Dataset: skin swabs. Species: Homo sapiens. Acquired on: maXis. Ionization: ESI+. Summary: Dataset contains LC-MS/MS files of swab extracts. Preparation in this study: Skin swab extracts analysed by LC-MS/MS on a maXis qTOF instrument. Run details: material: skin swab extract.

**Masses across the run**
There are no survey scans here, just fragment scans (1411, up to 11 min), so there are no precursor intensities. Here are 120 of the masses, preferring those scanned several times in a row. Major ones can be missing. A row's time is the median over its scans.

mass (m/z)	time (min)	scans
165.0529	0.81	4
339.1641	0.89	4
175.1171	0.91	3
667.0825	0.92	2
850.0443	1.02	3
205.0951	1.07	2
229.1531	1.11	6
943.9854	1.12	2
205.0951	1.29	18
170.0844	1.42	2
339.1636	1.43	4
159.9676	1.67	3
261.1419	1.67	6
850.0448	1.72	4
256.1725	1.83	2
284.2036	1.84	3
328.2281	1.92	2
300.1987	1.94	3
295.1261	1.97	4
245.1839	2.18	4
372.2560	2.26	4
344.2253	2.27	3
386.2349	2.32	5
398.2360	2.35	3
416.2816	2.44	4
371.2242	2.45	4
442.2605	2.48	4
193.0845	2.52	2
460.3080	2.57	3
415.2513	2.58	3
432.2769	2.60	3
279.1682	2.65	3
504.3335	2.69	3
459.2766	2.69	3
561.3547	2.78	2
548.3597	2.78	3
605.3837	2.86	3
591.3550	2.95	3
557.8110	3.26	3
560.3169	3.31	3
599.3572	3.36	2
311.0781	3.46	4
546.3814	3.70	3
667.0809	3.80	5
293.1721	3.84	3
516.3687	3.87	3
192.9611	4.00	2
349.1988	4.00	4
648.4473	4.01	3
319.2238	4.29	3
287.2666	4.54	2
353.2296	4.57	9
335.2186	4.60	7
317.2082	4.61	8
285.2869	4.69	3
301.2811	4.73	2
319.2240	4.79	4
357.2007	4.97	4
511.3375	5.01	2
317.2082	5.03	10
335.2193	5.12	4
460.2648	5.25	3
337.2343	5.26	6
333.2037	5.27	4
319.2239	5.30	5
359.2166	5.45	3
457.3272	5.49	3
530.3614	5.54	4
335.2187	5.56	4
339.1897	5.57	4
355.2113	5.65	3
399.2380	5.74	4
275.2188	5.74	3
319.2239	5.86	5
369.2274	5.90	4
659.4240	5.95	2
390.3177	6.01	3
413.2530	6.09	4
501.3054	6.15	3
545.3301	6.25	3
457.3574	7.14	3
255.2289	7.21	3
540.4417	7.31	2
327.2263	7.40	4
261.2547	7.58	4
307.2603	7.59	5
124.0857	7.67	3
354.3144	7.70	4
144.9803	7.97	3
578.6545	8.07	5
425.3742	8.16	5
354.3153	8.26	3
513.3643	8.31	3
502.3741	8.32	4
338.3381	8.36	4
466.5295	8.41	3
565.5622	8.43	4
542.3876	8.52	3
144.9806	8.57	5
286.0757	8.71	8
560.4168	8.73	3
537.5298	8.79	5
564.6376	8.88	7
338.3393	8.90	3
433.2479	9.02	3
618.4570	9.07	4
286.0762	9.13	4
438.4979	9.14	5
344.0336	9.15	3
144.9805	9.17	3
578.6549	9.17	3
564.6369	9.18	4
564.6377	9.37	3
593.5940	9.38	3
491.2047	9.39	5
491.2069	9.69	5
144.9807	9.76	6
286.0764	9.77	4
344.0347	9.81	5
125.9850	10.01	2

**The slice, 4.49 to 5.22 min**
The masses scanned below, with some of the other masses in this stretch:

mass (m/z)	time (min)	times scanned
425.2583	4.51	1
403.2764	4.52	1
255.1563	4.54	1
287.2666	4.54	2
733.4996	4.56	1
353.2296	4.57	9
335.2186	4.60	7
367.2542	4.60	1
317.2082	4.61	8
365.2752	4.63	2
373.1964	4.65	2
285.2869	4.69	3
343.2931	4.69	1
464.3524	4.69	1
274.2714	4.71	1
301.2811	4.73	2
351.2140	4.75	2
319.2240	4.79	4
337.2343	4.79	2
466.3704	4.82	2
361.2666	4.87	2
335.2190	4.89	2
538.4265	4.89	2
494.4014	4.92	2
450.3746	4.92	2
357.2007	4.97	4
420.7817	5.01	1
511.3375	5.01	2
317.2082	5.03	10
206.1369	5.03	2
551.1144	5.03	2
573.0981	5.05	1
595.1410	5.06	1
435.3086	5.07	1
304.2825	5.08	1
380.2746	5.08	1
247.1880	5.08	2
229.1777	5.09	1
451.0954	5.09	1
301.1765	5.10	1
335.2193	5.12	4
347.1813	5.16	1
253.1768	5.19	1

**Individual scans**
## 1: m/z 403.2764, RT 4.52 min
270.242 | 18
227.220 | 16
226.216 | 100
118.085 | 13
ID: Best ion formula, uncertain: C20H39N2O6+. Class: Carboxylic acids and derivatives.
Ranked candidates for C20H38N2O6 [M+H]+: CCCCCCCCCCCC(=O)N(CCO)CCN(CC(=O)O)CC(=O)O, p=28% | CCCCCCCCCCCC(=O)NCCN(CCOCC(=O)O)CC(=O)O, p=10% | other, p=62%
Annotated peaks: 118.085: C5H12NO2+ | 226.216: C14H28NO+ | 270.242: C16H32NO2+

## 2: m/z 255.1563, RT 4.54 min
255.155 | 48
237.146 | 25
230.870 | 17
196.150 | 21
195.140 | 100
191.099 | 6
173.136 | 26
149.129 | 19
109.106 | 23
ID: Ion formula C12H24NaO4+; adduct and structure open.
Annotated peaks: 195.140: C12H19O2+ | 237.146: C12H22NaO3+ (loss of H2O) | 255.155: C12H24NaO4+ (precursor)

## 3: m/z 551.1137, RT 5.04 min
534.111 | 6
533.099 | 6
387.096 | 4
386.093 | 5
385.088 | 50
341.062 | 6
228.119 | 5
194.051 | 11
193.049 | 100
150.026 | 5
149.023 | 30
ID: [M+H]+ of C28H22O12; best candidate, uncertain: O=C(O)c1ccc(C(=O)OCCOC(=O)c2ccc(C(=O)OCCOC(=O)c3ccc(C(=O)O)cc3)cc2)cc1. A better scan would help confirm this.
Ranked candidates for C28H22O12 [M+H]+: O=C(O)c1ccc(C(=O)OCCOC(=O)c2ccc(C(=O)OCCOC(=O)c3ccc(C(=O)O)cc3)cc2)cc1, p=63% | other, p=37%
Annotated peaks: 149.023: C8H5O3+ | 193.049: C10H9O4+

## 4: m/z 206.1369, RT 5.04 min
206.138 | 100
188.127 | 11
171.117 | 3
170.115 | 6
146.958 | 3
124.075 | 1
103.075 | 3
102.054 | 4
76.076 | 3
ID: [M+H]+ of C9H19NO4; probably Dexpanthenol, CC(C)(CO)C(O)C(=O)NCCCO or a near isomer.
Ranked candidates for C9H19NO4 [M+H]+: Dexpanthenol, CC(C)(CO)C(O)C(=O)NCCCO, p=41% | other, p=59%
Annotated peaks: 76.076: C3H10NO+ | 102.054: C4H8NO2+ | 103.075: C5H11O2+ | 124.075: C7H10NO+ | 188.127: C9H18NO3+ (loss of H2O) | 206.138: C9H20NO4+ (precursor)

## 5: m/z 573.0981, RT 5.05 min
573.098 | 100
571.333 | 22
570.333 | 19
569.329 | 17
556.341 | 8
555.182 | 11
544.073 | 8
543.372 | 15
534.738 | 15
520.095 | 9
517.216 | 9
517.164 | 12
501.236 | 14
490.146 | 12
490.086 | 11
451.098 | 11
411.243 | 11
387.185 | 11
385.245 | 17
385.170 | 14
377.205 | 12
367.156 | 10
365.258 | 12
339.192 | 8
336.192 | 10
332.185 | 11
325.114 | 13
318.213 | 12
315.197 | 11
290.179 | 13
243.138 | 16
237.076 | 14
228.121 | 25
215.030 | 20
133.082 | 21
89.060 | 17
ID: Comes out with scan 3, and together they fit one molecule, C28H22O12, as [M+H]+ there and [M+Na]+ here. So this ion is probably C28H22NaO12+.

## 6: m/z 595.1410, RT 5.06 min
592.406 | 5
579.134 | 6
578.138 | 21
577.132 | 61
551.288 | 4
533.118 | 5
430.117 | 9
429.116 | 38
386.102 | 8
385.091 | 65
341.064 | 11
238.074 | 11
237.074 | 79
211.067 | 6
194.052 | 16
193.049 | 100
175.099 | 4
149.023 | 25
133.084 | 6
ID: [M+H]+ of C30H26O13; best candidate, uncertain: O=C(O)c1ccc(C(=O)OCCOC(=O)c2ccc(C(=O)OCCOC(=O)c3ccc(C(=O)OCCO)cc3)cc2)cc1.
Ranked candidates for C30H26O13 [M+H]+: O=C(O)c1ccc(C(=O)OCCOC(=O)c2ccc(C(=O)OCCOC(=O)c3ccc(C(=O)OCCO)cc3)cc2)cc1, p=59% | other, p=41%
Annotated peaks: 149.023: C8H5O3+ | 193.049: C10H9O4+ | 237.074: C12H13O5+ | 341.064: C18H13O7+ | 385.091: C20H17O8+ | 577.132: C30H25O12+ (loss of H2O)

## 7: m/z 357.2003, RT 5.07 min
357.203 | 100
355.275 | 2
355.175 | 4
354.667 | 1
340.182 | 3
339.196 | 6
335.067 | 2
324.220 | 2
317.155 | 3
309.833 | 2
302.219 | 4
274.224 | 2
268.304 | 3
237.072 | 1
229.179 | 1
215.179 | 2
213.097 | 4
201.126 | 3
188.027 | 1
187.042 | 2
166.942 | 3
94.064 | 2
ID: Best ion formula, uncertain: C20H30NaO4+. A better scan would help confirm this.

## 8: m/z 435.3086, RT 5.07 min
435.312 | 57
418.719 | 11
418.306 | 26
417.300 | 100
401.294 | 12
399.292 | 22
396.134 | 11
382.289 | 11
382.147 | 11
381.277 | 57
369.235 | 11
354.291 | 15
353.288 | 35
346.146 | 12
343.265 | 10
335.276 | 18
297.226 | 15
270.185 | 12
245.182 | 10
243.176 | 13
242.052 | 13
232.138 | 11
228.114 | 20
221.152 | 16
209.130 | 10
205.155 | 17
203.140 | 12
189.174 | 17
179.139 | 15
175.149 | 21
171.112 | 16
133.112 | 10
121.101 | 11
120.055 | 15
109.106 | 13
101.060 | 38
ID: Best ion formula, uncertain: C26H43O5+.
Annotated peaks: 101.060: C5H9O2+ | 121.101: C9H13+ | 175.149: C13H19+ | 209.130: C16H17+ | 221.152: C14H21O2+ | 243.176: C17H23O+ | 343.265: C23H35O2+ (loss of C3H8O3) | 381.277: C26H37O2+ (loss of 3 H2O) | 399.292: C26H39O3+ (loss of 2 H2O) | 417.300: C26H41O4+ (loss of H2O) | 435.312: C26H43O5+ (precursor)

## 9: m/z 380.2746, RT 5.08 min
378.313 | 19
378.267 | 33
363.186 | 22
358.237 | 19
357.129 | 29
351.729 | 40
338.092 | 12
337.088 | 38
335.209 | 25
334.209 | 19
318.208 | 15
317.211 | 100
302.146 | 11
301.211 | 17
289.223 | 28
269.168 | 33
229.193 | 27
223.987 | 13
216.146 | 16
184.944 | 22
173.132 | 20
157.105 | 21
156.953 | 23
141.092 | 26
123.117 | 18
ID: Best ion formula, uncertain: C22H38NO4+. A better scan would help confirm this.

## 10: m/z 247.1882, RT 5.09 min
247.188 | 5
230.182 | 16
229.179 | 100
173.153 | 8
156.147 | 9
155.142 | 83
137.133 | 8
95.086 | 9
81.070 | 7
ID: Ion formula C13H27O4+; adduct and structure open. Class: Glycerolipids.
Annotated peaks: 81.070: C6H9+ | 95.086: C7H11+ | 137.133: C10H17+ | 155.142: C10H19O+ (loss of C3H8O3) | 173.153: C10H21O2+ (loss of C3H6O2) | 229.179: C13H25O3+ (loss of H2O) | 247.188: C13H27O4+ (precursor)

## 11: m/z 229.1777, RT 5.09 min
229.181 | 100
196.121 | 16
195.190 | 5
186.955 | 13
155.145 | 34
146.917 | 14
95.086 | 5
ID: Best ion formula, uncertain: C13H25O3+. A better scan would help confirm this.

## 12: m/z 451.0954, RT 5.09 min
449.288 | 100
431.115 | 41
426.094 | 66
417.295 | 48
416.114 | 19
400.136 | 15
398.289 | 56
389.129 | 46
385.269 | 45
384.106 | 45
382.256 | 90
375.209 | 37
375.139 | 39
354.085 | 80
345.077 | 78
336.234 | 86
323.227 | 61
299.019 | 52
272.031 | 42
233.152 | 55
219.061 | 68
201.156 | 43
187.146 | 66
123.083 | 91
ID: Best ion formula, uncertain: C22H20NaO9+. Another ion of the same compound would help confirm this.

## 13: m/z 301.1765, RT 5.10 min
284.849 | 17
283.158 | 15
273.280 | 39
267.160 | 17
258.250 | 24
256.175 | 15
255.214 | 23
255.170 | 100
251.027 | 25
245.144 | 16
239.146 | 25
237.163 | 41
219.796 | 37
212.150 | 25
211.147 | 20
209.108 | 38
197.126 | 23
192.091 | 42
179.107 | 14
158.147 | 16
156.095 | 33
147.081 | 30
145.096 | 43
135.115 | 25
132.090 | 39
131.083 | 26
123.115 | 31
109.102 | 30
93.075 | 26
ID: Best ion formula, uncertain: C19H25O3+. A better scan would help confirm this.

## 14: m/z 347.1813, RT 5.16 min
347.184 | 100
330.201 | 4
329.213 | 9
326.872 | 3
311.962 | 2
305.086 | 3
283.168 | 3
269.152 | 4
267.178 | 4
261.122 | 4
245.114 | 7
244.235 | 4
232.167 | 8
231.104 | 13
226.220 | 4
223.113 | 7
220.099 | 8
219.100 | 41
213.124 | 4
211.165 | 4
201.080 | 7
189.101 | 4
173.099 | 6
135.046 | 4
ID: Ion formula C20H27O5+; adduct and structure open. A better scan would help confirm this.

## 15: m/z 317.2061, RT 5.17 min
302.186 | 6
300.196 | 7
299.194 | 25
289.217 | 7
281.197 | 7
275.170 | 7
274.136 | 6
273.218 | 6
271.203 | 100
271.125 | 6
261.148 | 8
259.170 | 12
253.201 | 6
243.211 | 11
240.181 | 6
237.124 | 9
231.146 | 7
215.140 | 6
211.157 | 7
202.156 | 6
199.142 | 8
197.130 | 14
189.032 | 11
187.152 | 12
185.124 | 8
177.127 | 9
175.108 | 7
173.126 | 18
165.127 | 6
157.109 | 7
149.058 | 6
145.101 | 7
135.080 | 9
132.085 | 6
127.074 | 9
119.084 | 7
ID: Losses from the precursor: H2O to 299.194. Formula candidates: C15H29N2O5+ 0.62. Top candidate: [M+H]+ of C15H28N2O5. Assuming C15H29N2O5+: assigned product ions: 299.194 C15H27N2O4+, 273.218 C14H29N2O3+, 271.203 C14H27N2O3+, 237.124 C12H17N2O3+, 215.140 C10H19N2O3+, 199.142 C10H19N2O2+, 197.130 C10H17N2O2+, 177.127 C12H17O+, 175.108 C7H15N2O3+, 165.127 C11H17O+, 149.058 C9H9O2+, 145.101 C11H13+, 135.080 C9H11O+, 127.074 C7H11O2+, 119.084 C9H11+.

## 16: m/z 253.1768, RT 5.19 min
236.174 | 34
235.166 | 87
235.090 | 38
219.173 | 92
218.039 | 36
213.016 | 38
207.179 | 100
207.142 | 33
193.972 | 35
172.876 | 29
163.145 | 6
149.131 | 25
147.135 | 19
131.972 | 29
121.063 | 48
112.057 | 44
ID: Best ion formula, uncertain: C15H25O3+. A better scan would help confirm this. Much of the strong signal is not assigned to this ion.

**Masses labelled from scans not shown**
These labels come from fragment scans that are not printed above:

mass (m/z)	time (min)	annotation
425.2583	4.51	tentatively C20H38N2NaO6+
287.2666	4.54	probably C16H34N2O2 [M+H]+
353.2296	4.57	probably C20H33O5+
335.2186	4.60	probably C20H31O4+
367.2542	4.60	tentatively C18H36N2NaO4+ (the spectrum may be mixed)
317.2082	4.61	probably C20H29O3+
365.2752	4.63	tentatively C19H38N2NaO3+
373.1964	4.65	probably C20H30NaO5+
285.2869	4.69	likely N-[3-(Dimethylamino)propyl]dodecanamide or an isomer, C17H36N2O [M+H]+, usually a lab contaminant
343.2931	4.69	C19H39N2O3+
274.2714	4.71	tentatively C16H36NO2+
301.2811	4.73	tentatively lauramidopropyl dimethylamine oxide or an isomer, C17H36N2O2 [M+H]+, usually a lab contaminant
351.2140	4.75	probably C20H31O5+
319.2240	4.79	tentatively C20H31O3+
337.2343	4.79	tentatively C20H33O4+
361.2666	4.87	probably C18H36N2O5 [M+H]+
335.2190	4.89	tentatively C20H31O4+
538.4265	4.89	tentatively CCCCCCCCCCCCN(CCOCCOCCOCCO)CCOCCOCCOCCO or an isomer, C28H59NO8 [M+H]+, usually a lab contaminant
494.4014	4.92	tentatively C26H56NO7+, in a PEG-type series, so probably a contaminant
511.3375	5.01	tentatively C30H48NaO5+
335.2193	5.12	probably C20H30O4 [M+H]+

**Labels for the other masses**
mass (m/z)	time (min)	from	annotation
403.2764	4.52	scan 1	tentatively C20H39N2O6+
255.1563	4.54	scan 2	C12H24NaO4+
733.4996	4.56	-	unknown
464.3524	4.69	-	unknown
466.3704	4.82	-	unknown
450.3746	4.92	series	probably an ethoxylated polymer, one of a series with steps of C2H4O
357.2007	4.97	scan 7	tentatively C20H30NaO4+
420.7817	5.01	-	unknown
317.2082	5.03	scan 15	unknown
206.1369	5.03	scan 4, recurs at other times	likely Dexpanthenol or an isomer, C9H19NO4 [M+H]+ (perhaps background, or a peak's tail)
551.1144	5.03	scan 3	tentatively O=C(O)c1ccc(C(=O)OCCOC(=O)c2ccc(C(=O)OCCOC(=O)c3ccc(C(=O)O)cc3)cc2)cc1, C28H22O12 [M+H]+, usually a lab contaminant
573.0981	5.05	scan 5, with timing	probably [M+Na]+ of the molecule that gives 551.1144 (C28H22O12), usually a lab contaminant
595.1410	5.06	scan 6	tentatively O=C(O)c1ccc(C(=O)OCCOC(=O)c2ccc(C(=O)OCCOC(=O)c3ccc(C(=O)OCCO)cc3)cc2)cc1, C30H26O13 [M+H]+, usually a lab contaminant
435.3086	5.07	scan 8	tentatively C26H43O5+
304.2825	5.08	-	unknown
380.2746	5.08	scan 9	tentatively C22H38NO4+
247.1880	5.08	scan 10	C13H27O4+
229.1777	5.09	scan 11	tentatively C13H25O3+
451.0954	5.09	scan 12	tentatively C22H20NaO9+
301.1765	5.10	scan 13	tentatively C19H25O3+
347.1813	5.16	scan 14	probably C20H27O5+
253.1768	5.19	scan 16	tentatively C15H25O3+ (the spectrum may be mixed)

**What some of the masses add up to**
- At 5.03 min, 2 masses probably come from one molecule, tentatively O=C(O)c1ccc(C(=O)OCCOC(=O)c2ccc(C(=O)OCCOC(=O)c3ccc(C(=O)O)cc3)cc2)cc1 (C28H22O12), usually a lab contaminant: 551.1144 [M+H]+ and 573.0981 [M+Na]+.